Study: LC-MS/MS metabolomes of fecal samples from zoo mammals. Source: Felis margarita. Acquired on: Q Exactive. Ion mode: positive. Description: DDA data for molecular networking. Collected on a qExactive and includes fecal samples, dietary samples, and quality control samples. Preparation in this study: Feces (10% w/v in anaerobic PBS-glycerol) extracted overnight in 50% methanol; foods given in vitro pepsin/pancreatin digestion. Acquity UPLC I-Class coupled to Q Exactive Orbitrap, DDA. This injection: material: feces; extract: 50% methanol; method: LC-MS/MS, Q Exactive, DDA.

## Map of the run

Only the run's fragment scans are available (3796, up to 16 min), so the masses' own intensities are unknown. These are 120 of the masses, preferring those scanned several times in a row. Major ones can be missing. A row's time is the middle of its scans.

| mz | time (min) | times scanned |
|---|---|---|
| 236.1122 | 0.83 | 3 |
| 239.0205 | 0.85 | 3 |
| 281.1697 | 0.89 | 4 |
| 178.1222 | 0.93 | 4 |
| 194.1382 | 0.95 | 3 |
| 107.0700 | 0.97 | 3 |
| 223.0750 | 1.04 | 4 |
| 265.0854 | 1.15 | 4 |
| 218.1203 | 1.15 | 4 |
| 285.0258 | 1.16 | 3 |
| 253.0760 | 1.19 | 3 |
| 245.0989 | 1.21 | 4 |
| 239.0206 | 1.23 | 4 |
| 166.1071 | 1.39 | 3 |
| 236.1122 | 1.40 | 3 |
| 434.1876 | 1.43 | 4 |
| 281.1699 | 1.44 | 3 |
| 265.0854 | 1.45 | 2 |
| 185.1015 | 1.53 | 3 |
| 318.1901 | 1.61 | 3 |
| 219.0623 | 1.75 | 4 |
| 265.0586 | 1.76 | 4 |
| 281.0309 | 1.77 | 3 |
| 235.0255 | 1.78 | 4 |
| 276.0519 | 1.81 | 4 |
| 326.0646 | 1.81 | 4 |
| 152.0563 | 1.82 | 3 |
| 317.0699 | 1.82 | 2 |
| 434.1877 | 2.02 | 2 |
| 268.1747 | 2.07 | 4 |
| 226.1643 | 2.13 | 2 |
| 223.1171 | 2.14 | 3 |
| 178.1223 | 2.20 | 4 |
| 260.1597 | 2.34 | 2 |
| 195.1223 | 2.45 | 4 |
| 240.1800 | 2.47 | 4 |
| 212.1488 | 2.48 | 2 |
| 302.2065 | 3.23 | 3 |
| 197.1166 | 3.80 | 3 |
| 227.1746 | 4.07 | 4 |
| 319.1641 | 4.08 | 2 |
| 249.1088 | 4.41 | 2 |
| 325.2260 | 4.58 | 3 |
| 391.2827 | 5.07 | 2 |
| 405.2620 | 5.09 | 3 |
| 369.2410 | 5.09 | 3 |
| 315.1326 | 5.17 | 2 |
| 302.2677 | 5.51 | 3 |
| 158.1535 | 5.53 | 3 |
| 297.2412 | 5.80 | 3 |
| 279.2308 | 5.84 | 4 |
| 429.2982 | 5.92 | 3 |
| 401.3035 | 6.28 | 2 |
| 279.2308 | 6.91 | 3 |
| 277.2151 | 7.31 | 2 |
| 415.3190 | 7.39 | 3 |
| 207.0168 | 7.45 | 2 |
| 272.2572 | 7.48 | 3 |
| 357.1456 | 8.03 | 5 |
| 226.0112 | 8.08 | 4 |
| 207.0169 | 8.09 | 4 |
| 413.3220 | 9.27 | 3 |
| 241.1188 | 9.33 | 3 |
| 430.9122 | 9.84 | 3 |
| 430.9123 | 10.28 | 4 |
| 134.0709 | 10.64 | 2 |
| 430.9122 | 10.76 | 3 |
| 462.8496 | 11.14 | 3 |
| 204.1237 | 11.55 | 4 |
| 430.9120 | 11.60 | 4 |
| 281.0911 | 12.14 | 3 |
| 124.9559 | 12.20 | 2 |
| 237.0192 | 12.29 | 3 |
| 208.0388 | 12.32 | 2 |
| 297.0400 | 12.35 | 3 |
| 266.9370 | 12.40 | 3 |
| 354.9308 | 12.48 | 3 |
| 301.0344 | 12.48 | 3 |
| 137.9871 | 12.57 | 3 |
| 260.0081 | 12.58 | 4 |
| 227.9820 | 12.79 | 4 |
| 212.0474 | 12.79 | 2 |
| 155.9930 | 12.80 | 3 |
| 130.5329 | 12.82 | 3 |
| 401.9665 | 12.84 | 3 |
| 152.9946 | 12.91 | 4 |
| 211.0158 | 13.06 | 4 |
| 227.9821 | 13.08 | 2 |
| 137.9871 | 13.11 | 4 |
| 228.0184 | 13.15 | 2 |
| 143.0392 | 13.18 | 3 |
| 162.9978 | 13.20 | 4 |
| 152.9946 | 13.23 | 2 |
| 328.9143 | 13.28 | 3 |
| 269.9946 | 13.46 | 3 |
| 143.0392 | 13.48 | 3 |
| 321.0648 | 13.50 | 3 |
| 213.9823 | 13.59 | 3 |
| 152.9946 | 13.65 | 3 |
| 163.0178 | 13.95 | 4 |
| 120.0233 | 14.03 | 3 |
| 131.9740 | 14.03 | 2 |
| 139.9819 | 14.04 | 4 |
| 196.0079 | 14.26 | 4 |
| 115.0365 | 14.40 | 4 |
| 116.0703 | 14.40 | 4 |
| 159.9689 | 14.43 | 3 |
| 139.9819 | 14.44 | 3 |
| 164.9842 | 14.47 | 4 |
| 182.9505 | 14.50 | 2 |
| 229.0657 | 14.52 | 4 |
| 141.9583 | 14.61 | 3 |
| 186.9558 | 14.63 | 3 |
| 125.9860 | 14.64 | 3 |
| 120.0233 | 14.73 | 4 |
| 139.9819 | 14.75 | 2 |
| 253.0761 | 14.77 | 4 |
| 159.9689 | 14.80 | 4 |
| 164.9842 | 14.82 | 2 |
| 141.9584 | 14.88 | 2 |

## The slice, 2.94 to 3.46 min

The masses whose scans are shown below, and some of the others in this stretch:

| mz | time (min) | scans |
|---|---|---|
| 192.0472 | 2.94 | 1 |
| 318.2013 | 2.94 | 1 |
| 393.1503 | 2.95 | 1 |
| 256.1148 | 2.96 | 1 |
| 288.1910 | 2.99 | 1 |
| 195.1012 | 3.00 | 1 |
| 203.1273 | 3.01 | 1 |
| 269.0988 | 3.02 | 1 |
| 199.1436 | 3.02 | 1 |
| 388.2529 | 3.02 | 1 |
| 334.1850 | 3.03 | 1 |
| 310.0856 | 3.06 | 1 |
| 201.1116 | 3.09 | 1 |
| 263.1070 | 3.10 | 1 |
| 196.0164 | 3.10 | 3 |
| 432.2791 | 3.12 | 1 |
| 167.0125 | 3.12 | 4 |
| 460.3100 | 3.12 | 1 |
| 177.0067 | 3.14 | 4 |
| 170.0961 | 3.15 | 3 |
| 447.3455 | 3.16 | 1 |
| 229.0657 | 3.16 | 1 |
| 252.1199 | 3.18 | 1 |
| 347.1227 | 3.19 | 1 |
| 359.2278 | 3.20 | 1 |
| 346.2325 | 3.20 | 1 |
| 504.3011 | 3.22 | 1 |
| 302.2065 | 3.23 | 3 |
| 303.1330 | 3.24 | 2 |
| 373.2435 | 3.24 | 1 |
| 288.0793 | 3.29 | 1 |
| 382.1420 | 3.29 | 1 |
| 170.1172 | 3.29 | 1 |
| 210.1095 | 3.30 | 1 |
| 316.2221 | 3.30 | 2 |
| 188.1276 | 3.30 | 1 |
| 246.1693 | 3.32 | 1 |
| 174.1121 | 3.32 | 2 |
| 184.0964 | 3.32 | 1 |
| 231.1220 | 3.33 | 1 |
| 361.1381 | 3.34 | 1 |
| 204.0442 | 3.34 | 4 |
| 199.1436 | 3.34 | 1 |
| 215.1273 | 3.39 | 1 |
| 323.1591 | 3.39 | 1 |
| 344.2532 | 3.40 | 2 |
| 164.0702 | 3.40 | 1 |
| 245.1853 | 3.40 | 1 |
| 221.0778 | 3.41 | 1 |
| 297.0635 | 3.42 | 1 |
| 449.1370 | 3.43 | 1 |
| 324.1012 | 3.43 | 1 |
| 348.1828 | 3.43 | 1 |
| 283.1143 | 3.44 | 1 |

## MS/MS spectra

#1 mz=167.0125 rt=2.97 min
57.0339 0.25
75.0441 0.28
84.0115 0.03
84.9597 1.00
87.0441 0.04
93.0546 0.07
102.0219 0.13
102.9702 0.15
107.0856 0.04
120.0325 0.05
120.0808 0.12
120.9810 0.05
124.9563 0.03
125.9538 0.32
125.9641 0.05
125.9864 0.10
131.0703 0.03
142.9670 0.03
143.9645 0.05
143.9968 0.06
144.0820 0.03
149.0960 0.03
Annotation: Likely inorganic or metal-containing ion. A better scan would help confirm this.

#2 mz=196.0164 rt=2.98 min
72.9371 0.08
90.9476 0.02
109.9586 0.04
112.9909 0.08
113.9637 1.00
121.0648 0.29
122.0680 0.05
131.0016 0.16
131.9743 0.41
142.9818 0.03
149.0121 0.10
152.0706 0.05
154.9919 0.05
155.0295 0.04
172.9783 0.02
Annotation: Reads as iron adduct ion (FeC6H10N3O+).

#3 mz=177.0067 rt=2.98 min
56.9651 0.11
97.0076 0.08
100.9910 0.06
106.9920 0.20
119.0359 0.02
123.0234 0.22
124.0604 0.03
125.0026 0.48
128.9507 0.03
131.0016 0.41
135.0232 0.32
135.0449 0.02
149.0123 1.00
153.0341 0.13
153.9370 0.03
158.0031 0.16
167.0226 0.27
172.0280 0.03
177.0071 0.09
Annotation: Reads as calcium adduct ion (CaC5H8NO2Na+).

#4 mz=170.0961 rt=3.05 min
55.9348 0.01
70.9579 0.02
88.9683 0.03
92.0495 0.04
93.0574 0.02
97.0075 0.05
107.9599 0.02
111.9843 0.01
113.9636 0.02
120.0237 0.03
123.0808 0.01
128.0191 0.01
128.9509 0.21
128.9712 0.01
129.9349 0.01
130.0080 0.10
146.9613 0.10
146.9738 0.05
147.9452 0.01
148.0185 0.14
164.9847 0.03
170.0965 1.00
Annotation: Tentative composition C12H12N+.

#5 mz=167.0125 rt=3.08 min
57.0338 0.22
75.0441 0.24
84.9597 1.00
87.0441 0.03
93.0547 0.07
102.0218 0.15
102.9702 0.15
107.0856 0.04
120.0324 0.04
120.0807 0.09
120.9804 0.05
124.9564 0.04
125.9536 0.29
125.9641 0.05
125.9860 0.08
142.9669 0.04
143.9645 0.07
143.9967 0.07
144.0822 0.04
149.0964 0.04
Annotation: Likely inorganic or metal-containing ion. A better scan would help confirm this.

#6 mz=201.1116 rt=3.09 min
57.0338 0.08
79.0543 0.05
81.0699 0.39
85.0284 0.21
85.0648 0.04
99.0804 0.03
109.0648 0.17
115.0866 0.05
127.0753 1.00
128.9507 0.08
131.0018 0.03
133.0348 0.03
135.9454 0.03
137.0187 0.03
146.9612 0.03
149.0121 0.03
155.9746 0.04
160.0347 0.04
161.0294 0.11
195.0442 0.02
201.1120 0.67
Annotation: Composition C10H17O4+; not identified further.
Peak assignments:
  57.0338 C3H5O+
  79.0543 C6H7+
  81.0699 C6H9+
  85.0284 C4H5O2+
  85.0648 C5H9O+
  109.0648 C7H9O+ (loss of C3H8O3)
  127.0753 C7H11O2+ (loss of C3H6O2)
  201.1120 C10H17O4+ precursor

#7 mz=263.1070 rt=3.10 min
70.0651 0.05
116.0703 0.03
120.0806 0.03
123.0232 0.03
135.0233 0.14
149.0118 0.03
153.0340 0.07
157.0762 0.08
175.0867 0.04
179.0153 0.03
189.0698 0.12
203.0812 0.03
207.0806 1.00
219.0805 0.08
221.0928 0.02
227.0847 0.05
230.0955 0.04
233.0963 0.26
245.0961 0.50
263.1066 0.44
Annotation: Precursor loses CH2O to 233.0963. Low-mass fragments fit 157.0762 C10H9N2+.

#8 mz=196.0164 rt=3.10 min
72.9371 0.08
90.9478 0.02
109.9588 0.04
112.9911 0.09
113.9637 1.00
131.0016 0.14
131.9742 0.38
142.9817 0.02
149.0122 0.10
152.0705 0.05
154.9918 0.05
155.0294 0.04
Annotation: Likely inorganic or metal-containing ion.

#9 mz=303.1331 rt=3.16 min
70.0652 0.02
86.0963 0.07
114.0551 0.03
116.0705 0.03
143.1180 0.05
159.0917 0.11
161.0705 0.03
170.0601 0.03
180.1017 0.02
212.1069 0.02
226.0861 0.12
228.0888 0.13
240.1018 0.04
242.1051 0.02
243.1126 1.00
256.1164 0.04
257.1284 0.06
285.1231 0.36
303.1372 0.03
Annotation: C16H19N2O4+; most likely C16H18N2O4 as [M+H]+. No structure assigned.
Peak assignments:
  86.0963 C5H12N+
  159.0917 C10H11N2+
  226.0861 C14H12NO2+ (loss of C2H7NO2)
  228.0888 C13H12N2O2+•
  240.1018 C15H14NO2+ (loss of CH5NO2)
  243.1126 C14H15N2O2+ (loss of C2H4O2)
  257.1284 C15H17N2O2+ (loss of CH2O2)
  285.1231 C16H17N2O3+ (loss of H2O)
  303.1372 C16H19N2O4+ precursor
Structure candidates for C16H18N2O4 [M+H]+, most likely first:
  11% C=CC1=C(C)C(=O)NC1=CC1=C(C)C(CCC(=O)O)C(=O)N1
  7% C=CC1=C(C)C(=CC2=C(C)C(CCC(=O)O)C(=O)N2)NC1=O
  82% other

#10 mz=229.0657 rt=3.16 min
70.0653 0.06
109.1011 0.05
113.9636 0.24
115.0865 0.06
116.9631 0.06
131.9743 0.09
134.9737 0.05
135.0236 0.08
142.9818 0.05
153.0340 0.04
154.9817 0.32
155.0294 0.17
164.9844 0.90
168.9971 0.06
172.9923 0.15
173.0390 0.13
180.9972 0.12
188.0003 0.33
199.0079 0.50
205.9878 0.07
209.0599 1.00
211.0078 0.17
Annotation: Precursor loses HF to 209.0599. Low-mass fragments fit 115.0865 C5H11N2O+, 109.1011 C8H13+, 70.0653 C4H8N+.

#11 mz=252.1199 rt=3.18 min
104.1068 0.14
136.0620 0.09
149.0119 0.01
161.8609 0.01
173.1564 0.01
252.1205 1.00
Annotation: Tentative composition C11H19NNaO4+. A better scan would help confirm this.
Peak assignments:
  104.1068 C5H14NO+
  252.1205 C11H19NNaO4+ precursor

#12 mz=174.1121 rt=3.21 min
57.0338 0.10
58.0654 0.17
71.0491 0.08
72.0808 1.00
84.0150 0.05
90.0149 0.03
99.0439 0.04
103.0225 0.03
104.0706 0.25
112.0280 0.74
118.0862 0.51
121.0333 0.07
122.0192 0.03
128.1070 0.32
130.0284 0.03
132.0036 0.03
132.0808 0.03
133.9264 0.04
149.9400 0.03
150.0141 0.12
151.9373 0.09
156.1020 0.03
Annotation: C8H16NO3+; most likely C8H15NO3 as [M+H]+. No structure assigned. Class: Carboxylic acids and derivatives.
Peak assignments:
  57.0338 C3H5O+
  58.0654 C3H8N+
  71.0491 C4H7O+
  72.0808 C4H10N+
  99.0439 C5H7O2+ (loss of C3H9NO)
  104.0706 C4H10NO2+ (loss of C4H6O)
  118.0862 C5H12NO2+ (loss of C3H4O)
  128.1070 C7H14NO+ (loss of CH2O2)

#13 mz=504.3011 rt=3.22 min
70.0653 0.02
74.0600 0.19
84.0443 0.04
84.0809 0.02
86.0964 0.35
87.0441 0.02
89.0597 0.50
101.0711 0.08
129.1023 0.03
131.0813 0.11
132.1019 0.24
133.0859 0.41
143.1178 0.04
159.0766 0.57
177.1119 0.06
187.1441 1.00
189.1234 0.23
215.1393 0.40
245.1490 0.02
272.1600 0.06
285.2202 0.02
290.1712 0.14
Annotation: C22H42N5O8+; most likely C22H41N5O8 as [M+H]+. No structure assigned.
Peak assignments:
  74.0600 C3H8NO+
  86.0964 C5H12N+
  89.0597 C4H9O2+
  101.0711 C4H9N2O+
  131.0813 C5H11N2O2+
  132.1019 C6H14NO2+
  133.0859 C6H13O3+
  159.0766 C6H11N2O3+
  177.1119 C8H17O4+
  187.1441 C9H19N2O2+
  189.1234 C8H17N2O3+
  215.1393 C10H19N2O3+
  272.1600 C12H22N3O4+
  290.1712 C12H24N3O5+

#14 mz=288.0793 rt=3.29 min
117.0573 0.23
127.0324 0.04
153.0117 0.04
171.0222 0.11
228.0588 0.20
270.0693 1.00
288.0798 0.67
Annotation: C14H14N3O2S+; most likely C14H13N3O2S as [M+H]+. No structure assigned.
Peak assignments:
  117.0573 C8H7N+•
  171.0222 C6H7N2O2S+
  228.0588 C12H10N3S+ (loss of C2H4O2)
  270.0693 C14H12N3OS+ (loss of H2O)
  288.0798 C14H14N3O2S+ precursor

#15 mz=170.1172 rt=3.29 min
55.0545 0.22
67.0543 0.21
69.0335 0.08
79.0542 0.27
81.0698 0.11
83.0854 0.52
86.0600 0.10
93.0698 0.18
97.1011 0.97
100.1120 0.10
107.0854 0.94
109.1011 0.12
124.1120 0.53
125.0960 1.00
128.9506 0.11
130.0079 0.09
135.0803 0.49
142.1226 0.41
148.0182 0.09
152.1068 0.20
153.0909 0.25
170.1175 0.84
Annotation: Composition C9H16NO2+; not identified further.
Peak assignments:
  55.0545 C4H7+
  67.0543 C5H7+
  69.0335 C4H5O+
  79.0542 C6H7+ (loss of C3H9NO2)
  81.0698 C6H9+ (loss of C3H7NO2)
  83.0854 C6H11+ (loss of C3H5NO2)
  86.0600 C4H8NO+ (loss of C5H8O)
  93.0698 C7H9+ (loss of C2H7NO2)
  97.1011 C7H13+ (loss of C2H3NO2)
  100.1120 C6H14N+ (loss of C3H2O2)
  107.0854 C8H11+ (loss of CH5NO2)
  109.1011 C8H13+ (loss of CH3NO2)
  124.1120 C8H14N+ (loss of CH2O2)
  125.0960 C8H13O+ (loss of CH3NO)
  135.0803 C9H11O+ (loss of H2O + NH3)
  142.1226 C8H16NO+ (loss of CO)
  152.1068 C9H14NO+ (loss of H2O)
  153.0909 C9H13O2+ (loss of NH3)
  170.1175 C9H16NO2+ precursor

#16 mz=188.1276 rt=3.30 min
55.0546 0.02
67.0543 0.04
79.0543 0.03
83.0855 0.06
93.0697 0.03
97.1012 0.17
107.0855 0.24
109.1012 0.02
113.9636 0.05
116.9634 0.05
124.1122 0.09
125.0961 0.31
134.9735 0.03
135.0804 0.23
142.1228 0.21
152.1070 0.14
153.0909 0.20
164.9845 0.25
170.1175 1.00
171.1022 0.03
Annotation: [M+H]+ of C9H17NO3; best candidate, uncertain: 9-amino-9-oxononanoic acid, NC(=O)CCCCCCCC(=O)O.
Peak assignments:
  67.0543 C5H7+
  83.0855 C6H11+
  97.1012 C7H13+ (loss of C2H5NO3)
  107.0855 C8H11+
  124.1122 C8H14N+ (loss of CH2O2 + H2O)
  125.0961 C8H13O+ (loss of CH5NO2)
  135.0804 C9H11O+ (loss of 2 H2O + NH3)
  142.1228 C8H16NO+ (loss of CH2O2)
  152.1070 C9H14NO+ (loss of 2 H2O)
  153.0909 C9H13O2+ (loss of H2O + NH3)
  170.1175 C9H16NO2+ (loss of H2O)
Structure candidates for C9H17NO3 [M+H]+, most likely first:
  52% 9-amino-9-oxononanoic acid, NC(=O)CCCCCCCC(=O)O
  7% 8-amino-7-oxononanoic acid, CC(N)C(=O)CCCCCC(=O)O
  5% 8-amino-2-methyl-8-oxooctanoic acid, CC(CCCCCC(N)=O)C(=O)O
  36% other

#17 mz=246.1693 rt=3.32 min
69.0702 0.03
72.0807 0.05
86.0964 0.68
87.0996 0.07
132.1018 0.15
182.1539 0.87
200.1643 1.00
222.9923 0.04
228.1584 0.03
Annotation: Composition C12H24NO4+; not identified further.
Peak assignments:
  72.0807 C4H10N+
  86.0964 C5H12N+
  132.1018 C6H14NO2+
  182.1539 C11H20NO+ (loss of CH2O2 + H2O)
  200.1643 C11H22NO2+ (loss of CH2O2)

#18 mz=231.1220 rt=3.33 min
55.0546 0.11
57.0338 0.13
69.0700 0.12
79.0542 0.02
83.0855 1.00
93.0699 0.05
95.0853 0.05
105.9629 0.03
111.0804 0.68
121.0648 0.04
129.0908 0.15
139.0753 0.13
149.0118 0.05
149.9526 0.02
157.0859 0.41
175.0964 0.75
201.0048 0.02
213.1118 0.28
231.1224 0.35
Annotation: Composition C11H19O5+; not identified further.
Peak assignments:
  55.0546 C4H7+
  57.0338 C3H5O+
  69.0700 C5H9+
  83.0855 C6H11+
  93.0699 C7H9+
  95.0853 C7H11+
  111.0804 C7H11O+
  129.0908 C7H13O2+
  139.0753 C8H11O2+ (loss of C3H8O3)
  157.0859 C8H13O3+ (loss of C3H6O2)
  175.0964 C8H15O4+ (loss of C3H4O)
  213.1118 C11H17O4+ (loss of H2O)
  231.1224 C11H19O5+ precursor
Structure candidates for C11H18O5 [M+H]+, most likely first:
  24% 8-(oxiran-2-ylmethoxy)-8-oxooctanoic acid, O=C(O)CCCCCCC(=O)OCC1CO1
  3% O=C1CCCCCCC(=O)OC(CO)CO1 (in silico)
  73% other

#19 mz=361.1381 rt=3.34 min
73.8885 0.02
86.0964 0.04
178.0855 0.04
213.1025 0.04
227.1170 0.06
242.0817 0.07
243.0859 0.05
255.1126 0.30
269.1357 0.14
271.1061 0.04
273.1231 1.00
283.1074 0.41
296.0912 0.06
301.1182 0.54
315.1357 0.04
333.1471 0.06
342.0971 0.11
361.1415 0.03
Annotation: C18H21N2O6+; most likely C18H20N2O6 as [M+H]+. No structure assigned.
Peak assignments:
  213.1025 C13H13N2O+
  227.1170 C14H15N2O+
  242.0817 C14H12NO3+
  243.0859 C11H15O6+
  255.1126 C15H15N2O2+
  273.1231 C15H17N2O3+ (loss of C3H4O3)
  283.1074 C16H15N2O3+ (loss of C2H6O3)
  296.0912 C17H14NO4+
  301.1182 C16H17N2O4+ (loss of C2H4O2)
  361.1415 C18H21N2O6+ precursor
Structure candidates for C18H20N2O6 [M+H]+, most likely first:
  9% CC1=C(CCC(=O)O)C(=Cc2[nH]c(C=O)c(C)c2CCC(=O)O)NC1=O (in silico)
  3% Cc1c(-c2[nH]c(C=O)c(CCC(=O)O)c2C)[nH]c(C=O)c1CCC(=O)O (in silico)
  3% Cc1c(C=O)[nH]c(-c2[nH]c(C=O)c(C)c2CCC(=O)O)c1CCC(=O)O (in silico)
  85% other

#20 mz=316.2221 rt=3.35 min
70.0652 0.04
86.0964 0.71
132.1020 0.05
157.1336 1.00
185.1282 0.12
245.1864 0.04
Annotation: C15H30N3O4+; most likely C15H29N3O4 as [M+H]+. No structure assigned.
Peak assignments:
  86.0964 C5H12N+
  132.1020 C6H14NO2+
  157.1336 C8H17N2O+
  185.1282 C9H17N2O2+
  245.1864 C12H25N2O3+ (loss of C3H5NO)
Structure candidates for C15H29N3O4 [M+H]+, most likely first:
  8% Ala-Ile-Ile, CCC(C)C(NC(=O)C(NC(=O)C(C)N)C(C)CC)C(=O)O
  6% Ala-Ile-Leu, CCC(C)C(NC(=O)C(C)N)C(=O)NC(CC(C)C)C(=O)O
  5% Ala-Leu-Ile, CCC(C)C(NC(=O)C(CC(C)C)NC(=O)C(C)N)C(=O)O
  3% Ala-Leu-Leu, CC(C)CC(NC(=O)C(CC(C)C)NC(=O)C(C)N)C(=O)O
  78% other

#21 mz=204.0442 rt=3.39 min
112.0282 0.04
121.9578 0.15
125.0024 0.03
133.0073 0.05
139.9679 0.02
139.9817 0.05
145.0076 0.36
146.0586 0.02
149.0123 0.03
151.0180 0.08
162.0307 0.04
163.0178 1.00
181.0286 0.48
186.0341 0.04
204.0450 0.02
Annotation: Composition C14H6NO+; not identified further. May be an in-source fragment.

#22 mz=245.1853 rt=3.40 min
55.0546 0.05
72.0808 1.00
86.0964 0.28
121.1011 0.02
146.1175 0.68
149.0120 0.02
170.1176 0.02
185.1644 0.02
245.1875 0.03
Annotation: Composition C12H25N2O3+; not identified further.
Peak assignments:
  55.0546 C4H7+
  72.0808 C4H10N+
  86.0964 C5H12N+
  146.1175 C7H16NO2+ (loss of C5H9NO)
  245.1875 C12H25N2O3+ precursor

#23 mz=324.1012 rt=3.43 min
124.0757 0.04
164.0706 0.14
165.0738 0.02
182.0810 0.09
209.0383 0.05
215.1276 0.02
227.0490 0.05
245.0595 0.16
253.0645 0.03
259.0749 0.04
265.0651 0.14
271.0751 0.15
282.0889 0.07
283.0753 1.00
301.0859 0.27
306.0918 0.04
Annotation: Likely metal adduct ion.

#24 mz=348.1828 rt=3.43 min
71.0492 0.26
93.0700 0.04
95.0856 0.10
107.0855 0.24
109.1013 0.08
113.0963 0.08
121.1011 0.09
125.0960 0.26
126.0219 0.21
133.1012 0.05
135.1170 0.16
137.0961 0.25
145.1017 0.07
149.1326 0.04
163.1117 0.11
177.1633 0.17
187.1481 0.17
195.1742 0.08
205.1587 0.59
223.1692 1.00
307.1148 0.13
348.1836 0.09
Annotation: C16H30NO5S+; most likely C16H29NO5S as [M+H]+. No structure assigned.
Peak assignments:
  71.0492 C4H7O+
  93.0700 C7H9+
  95.0856 C7H11+
  107.0855 C8H11+
  109.1013 C8H13+
  113.0963 C7H13O+
  121.1011 C9H13+
  125.0960 C8H13O+
  126.0219 C2H8NO3S+
  133.1012 C10H13+
  135.1170 C10H15+
  137.0961 C9H13O+
  145.1017 C11H13+
  149.1326 C11H17+
  163.1117 C11H15O+
  177.1633 C13H21+
  187.1481 C14H19+
  195.1742 C13H23O+
  205.1587 C14H21O+
  223.1692 C14H23O2+
  348.1836 C16H30NO5S+ precursor

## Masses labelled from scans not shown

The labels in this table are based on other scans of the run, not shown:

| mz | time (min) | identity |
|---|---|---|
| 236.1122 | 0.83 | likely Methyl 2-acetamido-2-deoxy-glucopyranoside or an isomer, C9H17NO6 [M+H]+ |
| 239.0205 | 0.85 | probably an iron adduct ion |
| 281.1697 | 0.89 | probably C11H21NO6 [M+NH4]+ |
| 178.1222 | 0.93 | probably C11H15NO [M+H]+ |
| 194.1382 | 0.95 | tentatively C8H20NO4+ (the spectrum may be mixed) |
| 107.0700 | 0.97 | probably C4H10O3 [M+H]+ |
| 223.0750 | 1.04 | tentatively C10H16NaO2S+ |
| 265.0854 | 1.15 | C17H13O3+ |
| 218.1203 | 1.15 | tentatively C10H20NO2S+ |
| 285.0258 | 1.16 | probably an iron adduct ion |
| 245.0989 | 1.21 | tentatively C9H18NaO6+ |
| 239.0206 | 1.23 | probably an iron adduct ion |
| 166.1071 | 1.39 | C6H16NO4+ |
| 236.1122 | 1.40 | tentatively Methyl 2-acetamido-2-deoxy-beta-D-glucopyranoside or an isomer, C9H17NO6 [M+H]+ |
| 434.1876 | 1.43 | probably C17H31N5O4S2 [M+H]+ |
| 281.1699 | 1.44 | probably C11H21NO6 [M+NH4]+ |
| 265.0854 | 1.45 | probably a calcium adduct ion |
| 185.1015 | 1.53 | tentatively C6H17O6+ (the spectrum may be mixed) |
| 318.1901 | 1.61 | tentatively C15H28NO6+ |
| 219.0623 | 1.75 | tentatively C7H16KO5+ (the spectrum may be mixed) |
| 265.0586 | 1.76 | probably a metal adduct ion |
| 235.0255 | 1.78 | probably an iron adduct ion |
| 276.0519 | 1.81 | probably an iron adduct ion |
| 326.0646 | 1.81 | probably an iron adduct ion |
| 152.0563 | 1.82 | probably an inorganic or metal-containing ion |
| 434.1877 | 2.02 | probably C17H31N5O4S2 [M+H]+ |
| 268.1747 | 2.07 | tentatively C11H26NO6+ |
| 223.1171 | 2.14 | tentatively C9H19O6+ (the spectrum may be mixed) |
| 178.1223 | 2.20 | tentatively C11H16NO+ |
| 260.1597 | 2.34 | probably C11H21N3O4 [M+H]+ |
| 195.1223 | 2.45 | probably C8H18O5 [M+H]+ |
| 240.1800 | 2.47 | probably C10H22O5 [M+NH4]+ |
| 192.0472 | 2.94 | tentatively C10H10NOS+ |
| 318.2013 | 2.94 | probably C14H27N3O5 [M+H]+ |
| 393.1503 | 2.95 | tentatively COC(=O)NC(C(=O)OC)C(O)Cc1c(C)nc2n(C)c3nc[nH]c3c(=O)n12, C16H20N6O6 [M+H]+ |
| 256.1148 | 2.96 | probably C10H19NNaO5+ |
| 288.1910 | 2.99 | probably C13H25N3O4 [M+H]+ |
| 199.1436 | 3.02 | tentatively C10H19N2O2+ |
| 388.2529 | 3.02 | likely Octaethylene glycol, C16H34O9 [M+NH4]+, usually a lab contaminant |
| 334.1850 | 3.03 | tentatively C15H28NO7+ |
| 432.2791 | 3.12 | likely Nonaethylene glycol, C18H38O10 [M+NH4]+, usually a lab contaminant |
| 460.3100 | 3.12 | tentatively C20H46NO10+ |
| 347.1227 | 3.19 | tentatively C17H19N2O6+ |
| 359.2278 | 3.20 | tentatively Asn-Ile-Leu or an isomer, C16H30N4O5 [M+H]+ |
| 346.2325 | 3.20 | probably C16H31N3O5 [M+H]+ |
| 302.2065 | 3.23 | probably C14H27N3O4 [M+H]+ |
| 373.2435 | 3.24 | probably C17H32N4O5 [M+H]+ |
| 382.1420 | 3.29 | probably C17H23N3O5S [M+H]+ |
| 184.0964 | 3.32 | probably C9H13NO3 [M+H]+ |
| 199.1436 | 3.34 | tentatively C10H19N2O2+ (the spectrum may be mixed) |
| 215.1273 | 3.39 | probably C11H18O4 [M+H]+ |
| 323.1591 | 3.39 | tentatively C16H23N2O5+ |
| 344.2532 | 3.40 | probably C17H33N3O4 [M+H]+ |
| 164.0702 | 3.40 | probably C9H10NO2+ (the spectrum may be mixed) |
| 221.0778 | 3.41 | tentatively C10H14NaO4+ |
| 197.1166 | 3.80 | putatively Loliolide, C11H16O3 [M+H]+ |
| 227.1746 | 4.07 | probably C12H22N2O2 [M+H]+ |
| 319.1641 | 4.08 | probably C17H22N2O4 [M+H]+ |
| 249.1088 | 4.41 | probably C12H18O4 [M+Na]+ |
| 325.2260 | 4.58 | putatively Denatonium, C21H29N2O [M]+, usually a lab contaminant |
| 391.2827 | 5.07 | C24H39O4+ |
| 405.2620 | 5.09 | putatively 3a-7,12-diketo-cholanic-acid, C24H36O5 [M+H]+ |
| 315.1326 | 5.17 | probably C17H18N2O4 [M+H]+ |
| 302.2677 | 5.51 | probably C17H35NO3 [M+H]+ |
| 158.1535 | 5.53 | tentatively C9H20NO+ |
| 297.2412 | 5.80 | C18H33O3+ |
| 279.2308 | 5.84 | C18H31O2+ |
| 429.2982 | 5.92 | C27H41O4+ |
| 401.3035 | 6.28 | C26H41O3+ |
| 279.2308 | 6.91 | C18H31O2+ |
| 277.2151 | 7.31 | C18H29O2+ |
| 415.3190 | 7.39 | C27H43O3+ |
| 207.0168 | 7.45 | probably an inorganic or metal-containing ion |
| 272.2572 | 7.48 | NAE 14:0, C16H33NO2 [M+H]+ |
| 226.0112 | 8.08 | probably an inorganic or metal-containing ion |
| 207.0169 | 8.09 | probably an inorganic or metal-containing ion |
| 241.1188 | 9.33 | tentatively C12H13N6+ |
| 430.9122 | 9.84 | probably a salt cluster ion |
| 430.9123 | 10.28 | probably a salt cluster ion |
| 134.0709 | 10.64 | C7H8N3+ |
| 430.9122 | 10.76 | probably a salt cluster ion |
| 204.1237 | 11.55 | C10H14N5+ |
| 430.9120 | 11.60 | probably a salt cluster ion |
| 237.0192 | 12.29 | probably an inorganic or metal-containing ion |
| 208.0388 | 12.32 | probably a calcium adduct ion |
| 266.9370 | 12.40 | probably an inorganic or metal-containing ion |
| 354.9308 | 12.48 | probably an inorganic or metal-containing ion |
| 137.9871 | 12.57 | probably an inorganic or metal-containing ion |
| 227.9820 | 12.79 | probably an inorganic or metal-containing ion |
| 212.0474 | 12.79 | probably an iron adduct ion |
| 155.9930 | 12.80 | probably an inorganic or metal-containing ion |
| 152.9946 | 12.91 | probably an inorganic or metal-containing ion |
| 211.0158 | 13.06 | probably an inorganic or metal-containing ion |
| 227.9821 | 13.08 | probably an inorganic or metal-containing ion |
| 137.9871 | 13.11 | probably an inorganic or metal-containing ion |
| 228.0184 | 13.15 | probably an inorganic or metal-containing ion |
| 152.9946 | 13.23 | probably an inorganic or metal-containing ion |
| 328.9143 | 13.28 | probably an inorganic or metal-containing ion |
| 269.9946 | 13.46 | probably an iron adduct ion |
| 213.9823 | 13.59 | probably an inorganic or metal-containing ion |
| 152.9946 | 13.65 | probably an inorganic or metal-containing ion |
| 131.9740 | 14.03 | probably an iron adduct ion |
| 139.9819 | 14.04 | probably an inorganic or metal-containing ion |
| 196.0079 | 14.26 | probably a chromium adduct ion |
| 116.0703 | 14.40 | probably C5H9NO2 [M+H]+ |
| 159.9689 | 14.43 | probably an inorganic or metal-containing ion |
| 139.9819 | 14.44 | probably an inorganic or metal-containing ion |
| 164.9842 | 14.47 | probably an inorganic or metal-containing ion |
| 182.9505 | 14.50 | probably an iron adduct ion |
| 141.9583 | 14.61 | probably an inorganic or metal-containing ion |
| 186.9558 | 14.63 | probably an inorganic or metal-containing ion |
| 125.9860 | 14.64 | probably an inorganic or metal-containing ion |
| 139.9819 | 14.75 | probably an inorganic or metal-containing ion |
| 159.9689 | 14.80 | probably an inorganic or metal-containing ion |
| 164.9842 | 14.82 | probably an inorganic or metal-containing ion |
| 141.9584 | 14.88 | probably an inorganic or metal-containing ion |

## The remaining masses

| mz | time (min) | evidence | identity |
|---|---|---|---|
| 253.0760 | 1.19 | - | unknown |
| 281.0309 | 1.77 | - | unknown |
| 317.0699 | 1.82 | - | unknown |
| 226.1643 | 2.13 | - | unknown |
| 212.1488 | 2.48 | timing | probably [M+NH4]+ of the molecule that gives 195.1223 (C8H18O5) |
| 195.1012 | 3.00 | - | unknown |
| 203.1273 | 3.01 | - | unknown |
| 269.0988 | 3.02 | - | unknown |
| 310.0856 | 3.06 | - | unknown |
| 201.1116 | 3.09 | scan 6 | C10H17O4+ |
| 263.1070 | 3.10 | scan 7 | unknown |
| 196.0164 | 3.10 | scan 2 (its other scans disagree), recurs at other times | probably an iron adduct ion (perhaps background, or a peak's tail) |
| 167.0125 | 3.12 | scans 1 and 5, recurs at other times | probably an inorganic or metal-containing ion (perhaps background, or a peak's tail) |
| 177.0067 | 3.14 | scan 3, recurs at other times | probably a calcium adduct ion (perhaps background, or a peak's tail) |
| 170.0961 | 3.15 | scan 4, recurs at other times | tentatively C12H12N+ (perhaps background, or a peak's tail) |
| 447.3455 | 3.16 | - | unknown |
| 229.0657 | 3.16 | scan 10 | unknown |
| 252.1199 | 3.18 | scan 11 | tentatively C11H19NNaO4+ |
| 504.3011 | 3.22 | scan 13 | probably C22H41N5O8 [M+H]+ |
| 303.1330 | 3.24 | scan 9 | probably C16H18N2O4 [M+H]+ |
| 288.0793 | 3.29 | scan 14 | probably C14H13N3O2S [M+H]+ |
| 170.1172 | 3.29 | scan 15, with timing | probably [M+H-H2O]+ of the molecule that gives 188.1276 (tentatively 9-amino-9-oxononanoic acid) |
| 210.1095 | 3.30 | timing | probably [M+Na]+ of the molecule that gives 188.1276 (tentatively 9-amino-9-oxononanoic acid) |
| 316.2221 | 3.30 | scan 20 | probably C15H29N3O4 [M+H]+ |
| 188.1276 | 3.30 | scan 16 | tentatively 9-amino-9-oxononanoic acid, C9H17NO3 [M+H]+ |
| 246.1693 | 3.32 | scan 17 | C12H24NO4+ |
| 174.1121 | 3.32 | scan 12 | probably C8H15NO3 [M+H]+ |
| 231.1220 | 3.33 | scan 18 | C11H19O5+ |
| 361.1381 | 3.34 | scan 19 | probably C18H20N2O6 [M+H]+ |
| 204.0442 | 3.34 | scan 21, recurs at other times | probably C14H6NO+ (perhaps background, or a peak's tail) |
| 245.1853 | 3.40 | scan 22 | C12H25N2O3+ |
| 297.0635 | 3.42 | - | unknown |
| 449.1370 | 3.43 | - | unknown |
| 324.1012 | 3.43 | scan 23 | probably a metal adduct ion |
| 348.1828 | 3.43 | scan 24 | probably C16H29NO5S [M+H]+ |
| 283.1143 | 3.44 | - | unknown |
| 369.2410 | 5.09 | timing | probably [M+H-2H2O]+ of the molecule that gives 405.2620 (putatively 3a-7,12-diketo-cholanic-acid) |
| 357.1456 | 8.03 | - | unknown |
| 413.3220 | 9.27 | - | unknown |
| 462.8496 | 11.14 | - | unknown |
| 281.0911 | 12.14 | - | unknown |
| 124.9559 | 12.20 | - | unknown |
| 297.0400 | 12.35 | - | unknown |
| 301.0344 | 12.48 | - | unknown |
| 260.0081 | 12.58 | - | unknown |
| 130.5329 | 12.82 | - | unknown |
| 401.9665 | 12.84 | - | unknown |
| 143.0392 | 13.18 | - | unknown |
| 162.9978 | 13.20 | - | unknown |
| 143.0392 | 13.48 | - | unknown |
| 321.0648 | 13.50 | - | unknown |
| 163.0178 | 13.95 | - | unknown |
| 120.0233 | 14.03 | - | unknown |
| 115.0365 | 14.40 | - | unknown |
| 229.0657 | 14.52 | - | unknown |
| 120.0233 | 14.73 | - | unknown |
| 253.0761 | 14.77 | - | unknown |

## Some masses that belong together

- At 2.45 min, 2 masses probably come from one molecule, C8H18O5: 195.1223 [M+H]+ and 212.1488 [M+NH4]+.
- At 3.30 min, 3 masses probably come from one molecule, tentatively 9-amino-9-oxononanoic acid (C9H17NO3): 188.1276 [M+H]+, 210.1095 [M+Na]+ and 170.1172 [M+H-H2O]+.
- At 5.09 min, 2 masses probably come from one molecule, putatively 3a-7,12-diketo-cholanic-acid (C24H36O5): 405.2620 [M+H]+ and 369.2410 [M+H-2H2O]+.